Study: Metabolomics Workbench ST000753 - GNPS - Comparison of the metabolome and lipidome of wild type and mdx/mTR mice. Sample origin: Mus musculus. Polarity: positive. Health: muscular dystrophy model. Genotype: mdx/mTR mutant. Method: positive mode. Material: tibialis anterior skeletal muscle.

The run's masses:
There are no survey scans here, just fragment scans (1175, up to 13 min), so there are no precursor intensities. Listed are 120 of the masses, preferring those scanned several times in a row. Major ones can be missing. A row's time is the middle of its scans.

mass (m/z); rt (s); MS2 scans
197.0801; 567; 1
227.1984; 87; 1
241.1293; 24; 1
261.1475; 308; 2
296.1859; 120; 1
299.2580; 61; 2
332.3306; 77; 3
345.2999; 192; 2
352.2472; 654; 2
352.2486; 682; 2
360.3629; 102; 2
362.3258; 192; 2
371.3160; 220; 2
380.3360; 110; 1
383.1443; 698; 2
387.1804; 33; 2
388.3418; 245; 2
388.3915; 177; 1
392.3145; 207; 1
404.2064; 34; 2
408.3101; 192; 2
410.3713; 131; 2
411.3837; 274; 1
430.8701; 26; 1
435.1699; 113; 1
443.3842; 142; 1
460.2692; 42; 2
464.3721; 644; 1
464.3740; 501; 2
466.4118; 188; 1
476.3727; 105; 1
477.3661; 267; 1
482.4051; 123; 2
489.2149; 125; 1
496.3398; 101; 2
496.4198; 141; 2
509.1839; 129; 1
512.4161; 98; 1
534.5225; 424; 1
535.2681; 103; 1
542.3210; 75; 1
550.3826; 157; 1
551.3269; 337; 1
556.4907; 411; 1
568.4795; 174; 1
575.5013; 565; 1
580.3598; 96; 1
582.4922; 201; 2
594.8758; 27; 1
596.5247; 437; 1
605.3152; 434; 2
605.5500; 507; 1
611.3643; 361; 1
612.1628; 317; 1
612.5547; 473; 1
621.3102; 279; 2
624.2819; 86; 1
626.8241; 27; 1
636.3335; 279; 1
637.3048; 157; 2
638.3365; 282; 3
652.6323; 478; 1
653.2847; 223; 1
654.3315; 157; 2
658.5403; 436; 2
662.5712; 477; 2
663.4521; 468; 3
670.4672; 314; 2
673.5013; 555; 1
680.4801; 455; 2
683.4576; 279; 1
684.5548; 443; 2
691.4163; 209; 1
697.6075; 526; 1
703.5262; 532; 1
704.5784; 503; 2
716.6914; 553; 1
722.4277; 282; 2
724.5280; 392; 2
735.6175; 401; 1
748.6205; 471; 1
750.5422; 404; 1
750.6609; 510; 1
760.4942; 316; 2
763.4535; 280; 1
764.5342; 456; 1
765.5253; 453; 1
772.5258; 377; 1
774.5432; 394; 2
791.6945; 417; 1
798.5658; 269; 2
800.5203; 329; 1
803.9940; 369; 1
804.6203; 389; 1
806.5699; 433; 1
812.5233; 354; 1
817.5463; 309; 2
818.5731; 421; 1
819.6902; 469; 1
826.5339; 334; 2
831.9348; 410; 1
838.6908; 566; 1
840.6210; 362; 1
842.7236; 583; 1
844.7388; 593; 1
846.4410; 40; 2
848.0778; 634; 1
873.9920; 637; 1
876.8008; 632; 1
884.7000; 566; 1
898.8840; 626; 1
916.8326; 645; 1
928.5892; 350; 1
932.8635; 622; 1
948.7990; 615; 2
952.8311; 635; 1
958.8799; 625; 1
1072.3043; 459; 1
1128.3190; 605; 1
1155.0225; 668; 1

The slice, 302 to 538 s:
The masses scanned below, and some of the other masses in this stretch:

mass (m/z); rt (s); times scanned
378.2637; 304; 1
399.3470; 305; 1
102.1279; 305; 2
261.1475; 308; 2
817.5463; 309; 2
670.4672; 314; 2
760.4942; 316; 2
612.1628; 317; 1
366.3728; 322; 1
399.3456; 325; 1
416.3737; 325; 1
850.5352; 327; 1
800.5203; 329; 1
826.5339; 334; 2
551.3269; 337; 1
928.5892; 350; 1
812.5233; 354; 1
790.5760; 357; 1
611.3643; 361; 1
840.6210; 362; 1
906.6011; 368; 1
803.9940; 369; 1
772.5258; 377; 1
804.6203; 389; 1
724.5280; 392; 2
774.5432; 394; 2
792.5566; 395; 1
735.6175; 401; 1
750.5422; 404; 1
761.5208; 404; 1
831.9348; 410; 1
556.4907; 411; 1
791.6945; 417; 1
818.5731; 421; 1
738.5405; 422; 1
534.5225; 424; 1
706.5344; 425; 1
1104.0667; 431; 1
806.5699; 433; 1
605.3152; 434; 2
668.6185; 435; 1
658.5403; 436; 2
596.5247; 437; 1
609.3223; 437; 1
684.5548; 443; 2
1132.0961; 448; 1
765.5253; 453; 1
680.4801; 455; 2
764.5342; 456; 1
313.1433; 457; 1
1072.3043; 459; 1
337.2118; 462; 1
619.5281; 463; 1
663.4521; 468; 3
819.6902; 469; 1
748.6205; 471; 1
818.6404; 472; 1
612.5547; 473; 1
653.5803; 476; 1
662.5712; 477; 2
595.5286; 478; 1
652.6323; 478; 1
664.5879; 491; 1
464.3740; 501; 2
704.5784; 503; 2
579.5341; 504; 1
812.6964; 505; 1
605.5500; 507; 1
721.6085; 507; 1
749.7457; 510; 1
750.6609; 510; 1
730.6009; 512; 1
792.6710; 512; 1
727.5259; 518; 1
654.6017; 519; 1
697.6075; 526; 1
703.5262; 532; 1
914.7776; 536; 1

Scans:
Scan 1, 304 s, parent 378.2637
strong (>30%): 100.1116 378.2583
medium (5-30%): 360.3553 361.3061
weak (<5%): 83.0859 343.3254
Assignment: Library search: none. Candidate ion formulas, none certain: C22H36NO4+, score 0.42. Fragments with one fitting formula: 100.1116 C6H14N+.

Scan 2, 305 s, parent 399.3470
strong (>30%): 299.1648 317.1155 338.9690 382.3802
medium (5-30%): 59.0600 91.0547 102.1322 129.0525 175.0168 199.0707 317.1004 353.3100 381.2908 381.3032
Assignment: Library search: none. No formula scored well. Fragments with one fitting formula: 91.0547 C7H7+, 59.0600 C2H7N2+.

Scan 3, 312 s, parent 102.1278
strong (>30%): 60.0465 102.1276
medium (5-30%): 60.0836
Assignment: Tentative composition C6H16N+.

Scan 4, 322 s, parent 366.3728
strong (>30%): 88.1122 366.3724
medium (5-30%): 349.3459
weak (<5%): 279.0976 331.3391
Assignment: Tentatively N-pentylnonadec-9-enamide, CCCCCCCCCC=CCCCCCCCC(=O)NCCCCC or a related isomer (C24H47NO, [M+H]+).
Structure candidates for C24H47NO [M+H]+, most likely first: N-pentylnonadec-9-enamide, CCCCCCCCCC=CCCCCCCCC(=O)NCCCCC: 0.16 | not listed: 0.84

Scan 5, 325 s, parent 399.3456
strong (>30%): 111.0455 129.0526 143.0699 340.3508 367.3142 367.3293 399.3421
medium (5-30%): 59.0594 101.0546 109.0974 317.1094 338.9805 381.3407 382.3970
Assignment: Tentative composition C24H47O4+. A better scan would help confirm this.

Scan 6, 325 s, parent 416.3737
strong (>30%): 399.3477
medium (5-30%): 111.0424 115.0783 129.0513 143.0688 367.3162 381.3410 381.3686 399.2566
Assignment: Tentative composition C24H50NO4+. This ion alone may not settle the call.

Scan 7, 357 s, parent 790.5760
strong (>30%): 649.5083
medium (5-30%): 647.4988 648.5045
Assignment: Tentative composition C46H81NO7P+.

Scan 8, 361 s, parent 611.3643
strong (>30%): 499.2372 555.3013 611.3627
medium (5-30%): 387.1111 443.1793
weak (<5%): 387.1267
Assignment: Tentative composition C40H52O3P+.
Structure candidates for C40H51O3P [M+H]+, most likely first: CC(C)(C)c1ccc(OP(Oc2ccc(-c3ccccc3)cc2)Oc2ccc(C(C)(C)C)cc2C(C)(C)C)c(C(C)(C)C)c1 (in silico): 0.10 | not listed: 0.90

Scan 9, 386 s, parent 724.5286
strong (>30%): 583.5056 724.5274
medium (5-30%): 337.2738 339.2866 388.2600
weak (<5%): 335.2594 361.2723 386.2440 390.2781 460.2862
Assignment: Tentatively the lipid PE O-36:5 (C41H74NO7P, [M+H]+).

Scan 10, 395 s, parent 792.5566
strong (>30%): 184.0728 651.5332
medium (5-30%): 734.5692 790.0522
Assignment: Tentative composition C45H79NO8P+.

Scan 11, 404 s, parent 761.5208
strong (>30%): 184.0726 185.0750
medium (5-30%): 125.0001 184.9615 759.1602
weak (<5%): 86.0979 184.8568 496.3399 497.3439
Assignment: Likely the lipid SM 38:8;O3 (C43H73N2O7P, [M+H]+).

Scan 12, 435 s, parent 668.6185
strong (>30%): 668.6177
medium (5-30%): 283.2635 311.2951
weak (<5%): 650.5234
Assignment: Tentative composition C41H82NO5+.

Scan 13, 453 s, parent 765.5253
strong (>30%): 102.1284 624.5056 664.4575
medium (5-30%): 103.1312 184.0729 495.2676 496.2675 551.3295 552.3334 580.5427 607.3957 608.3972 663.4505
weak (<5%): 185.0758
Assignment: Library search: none. No formula scored well. Precursor loses C2H8NO4P to 624.5056. Fragments with one fitting formula: 102.1284 C6H16N+.

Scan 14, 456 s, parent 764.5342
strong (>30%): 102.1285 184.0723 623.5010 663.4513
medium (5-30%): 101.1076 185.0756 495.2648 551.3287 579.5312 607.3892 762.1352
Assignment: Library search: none. No formula scored well. Fragments with one fitting formula: 102.1285 C6H16N+, 101.1076 C5H13N2+.

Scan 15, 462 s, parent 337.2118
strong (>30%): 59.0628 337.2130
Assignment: Tentative composition C18H29N2O4+.

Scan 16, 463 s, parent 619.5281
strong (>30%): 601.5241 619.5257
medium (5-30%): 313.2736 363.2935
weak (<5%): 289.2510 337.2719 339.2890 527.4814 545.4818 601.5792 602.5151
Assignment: Ion formula C39H71O5+; adduct and structure open. A better scan would help confirm this.

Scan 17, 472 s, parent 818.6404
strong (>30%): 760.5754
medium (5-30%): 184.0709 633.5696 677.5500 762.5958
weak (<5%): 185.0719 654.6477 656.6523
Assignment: Tentative composition C47H90NNaO6P+. This ion alone may not settle the call.

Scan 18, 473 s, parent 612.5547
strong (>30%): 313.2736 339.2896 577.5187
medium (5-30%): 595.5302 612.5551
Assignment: Lipid: DG 16:0_18:1 (C37H70O5, [M+NH4]+).

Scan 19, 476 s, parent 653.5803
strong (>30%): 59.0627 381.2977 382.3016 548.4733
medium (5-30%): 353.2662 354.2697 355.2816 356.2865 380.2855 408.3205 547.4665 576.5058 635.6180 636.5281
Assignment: Tentative composition C39H77N2O5+. This ion alone may not settle the call.

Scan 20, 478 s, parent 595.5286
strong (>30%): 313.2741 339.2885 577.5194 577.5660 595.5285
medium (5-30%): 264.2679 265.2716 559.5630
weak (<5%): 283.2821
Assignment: Comes out with scan 18, and together they fit one molecule, C37H70O5, as [M+NH4]+ there and [M+H]+ here. That would make the ion C37H71O5+.

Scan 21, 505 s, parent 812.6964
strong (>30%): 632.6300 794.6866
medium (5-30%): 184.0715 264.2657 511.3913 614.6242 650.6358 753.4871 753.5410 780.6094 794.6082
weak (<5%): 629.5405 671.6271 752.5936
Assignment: Tentative composition C48H94NO8+. This ion alone may not settle the call.

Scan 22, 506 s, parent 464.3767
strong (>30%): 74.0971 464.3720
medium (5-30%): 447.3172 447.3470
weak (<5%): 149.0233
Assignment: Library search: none. Candidate ion formulas, none certain: C25H54NO4S+, score 0.18. Fragments with one fitting formula: 74.0971 C4H12N+.

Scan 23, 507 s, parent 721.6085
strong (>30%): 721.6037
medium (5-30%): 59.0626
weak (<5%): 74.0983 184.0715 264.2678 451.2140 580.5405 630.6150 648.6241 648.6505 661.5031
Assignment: Tentative composition C43H81N2O6+. This ion alone may not settle the call.

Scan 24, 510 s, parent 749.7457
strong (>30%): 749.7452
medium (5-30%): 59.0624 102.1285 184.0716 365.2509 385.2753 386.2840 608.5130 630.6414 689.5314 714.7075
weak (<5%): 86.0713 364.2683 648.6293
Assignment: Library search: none. No formula scored well. Precursor loses H2O + NH3 to 714.7075. Fragments with one fitting formula: 102.1285 C6H16N+.

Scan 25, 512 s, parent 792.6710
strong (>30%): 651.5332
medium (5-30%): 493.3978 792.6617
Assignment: Tentative composition C48H90NO7+.

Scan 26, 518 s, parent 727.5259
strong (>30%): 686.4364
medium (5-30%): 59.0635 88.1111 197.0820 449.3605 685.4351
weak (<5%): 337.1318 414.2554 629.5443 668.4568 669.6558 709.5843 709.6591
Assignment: Ion formula C43H76KO6+; adduct and structure open. This ion alone may not settle the call.

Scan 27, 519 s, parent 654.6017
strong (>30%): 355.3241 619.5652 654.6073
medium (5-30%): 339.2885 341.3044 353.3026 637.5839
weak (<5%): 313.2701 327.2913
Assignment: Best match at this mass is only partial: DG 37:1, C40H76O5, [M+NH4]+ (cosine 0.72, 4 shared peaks). Candidate ion formulas, none certain: C40H80NO5+, score 0.67. Top candidate: [M+NH4]+ of C40H76O5. Precursor loses H2O + NH3 to 619.5652.

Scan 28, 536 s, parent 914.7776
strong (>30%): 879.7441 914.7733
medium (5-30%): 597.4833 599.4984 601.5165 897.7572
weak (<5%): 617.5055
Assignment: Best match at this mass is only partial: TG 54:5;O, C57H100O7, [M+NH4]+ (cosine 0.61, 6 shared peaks). No formula scored well.

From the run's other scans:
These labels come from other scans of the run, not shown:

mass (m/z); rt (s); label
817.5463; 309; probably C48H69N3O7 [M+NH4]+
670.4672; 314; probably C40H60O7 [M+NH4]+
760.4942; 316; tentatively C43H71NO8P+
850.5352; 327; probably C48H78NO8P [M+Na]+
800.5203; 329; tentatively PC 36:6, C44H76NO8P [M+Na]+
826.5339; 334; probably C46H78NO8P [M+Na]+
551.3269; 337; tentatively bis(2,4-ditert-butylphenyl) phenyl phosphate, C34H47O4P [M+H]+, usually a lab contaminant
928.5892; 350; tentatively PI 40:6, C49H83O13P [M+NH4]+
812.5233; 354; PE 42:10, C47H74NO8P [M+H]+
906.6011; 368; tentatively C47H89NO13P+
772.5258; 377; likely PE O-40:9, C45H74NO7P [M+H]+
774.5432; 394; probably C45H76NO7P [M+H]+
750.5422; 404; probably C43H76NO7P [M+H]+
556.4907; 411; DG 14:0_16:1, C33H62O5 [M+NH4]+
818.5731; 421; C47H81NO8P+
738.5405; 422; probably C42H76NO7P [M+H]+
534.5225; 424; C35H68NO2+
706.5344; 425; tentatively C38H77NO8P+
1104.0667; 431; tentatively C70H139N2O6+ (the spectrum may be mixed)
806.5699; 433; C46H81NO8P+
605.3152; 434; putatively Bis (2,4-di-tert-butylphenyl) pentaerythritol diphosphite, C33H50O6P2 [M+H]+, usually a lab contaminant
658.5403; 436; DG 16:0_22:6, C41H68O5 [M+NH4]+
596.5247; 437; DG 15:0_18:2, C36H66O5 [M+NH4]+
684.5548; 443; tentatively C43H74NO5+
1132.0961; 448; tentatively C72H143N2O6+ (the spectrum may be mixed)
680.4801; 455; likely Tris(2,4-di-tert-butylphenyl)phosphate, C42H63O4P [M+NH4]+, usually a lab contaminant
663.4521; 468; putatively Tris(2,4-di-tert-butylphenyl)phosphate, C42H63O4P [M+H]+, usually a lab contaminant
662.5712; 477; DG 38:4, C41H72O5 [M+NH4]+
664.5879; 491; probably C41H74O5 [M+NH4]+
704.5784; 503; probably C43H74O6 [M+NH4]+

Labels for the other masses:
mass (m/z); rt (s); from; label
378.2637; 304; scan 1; unlabelled
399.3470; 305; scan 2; unlabelled
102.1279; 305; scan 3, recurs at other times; tentatively C6H16N+ (perhaps background, or a peak's tail)
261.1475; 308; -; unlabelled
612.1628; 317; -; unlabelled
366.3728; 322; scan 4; tentatively N-pentylnonadec-9-enamide or an isomer, C24H47NO [M+H]+
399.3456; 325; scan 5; tentatively C24H47O4+
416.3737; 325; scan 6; tentatively C24H50NO4+
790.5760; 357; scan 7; tentatively C46H81NO7P+
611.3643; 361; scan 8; tentatively C40H52O3P+
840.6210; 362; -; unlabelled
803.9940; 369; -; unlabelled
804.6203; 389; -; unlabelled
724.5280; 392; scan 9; tentatively PE O-36:5, C41H74NO7P [M+H]+
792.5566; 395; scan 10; tentatively C45H79NO8P+
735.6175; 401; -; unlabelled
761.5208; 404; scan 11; likely SM 38:8;O3, C43H73N2O7P [M+H]+
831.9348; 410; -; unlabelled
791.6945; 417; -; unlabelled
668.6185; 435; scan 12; tentatively C41H82NO5+
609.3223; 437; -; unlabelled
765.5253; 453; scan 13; unlabelled
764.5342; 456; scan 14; unlabelled
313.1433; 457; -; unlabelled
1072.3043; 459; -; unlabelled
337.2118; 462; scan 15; tentatively C18H29N2O4+
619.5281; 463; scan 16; probably C39H71O5+
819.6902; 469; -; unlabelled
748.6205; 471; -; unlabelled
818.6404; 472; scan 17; tentatively C47H90NNaO6P+
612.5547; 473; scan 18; DG 16:0_18:1, C37H70O5 [M+NH4]+
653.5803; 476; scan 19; tentatively C39H77N2O5+
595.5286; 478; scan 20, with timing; probably [M+H]+ of the molecule that gives 612.5547 (DG 16:0_18:1)
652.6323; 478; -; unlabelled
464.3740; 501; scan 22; unlabelled
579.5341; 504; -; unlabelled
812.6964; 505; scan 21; tentatively C48H94NO8+
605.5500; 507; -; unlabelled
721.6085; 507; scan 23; tentatively C43H81N2O6+
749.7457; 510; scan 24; unlabelled
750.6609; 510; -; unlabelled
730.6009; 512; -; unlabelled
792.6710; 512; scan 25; tentatively C48H90NO7+
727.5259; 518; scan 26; probably C43H76KO6+
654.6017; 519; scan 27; unlabelled
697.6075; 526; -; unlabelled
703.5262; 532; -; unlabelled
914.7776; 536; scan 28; unlabelled

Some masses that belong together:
- At 473 s, 2 masses probably come from one molecule, DG 16:0_18:1 (C37H70O5): 612.5547 [M+NH4]+ and 595.5286 [M+H]+.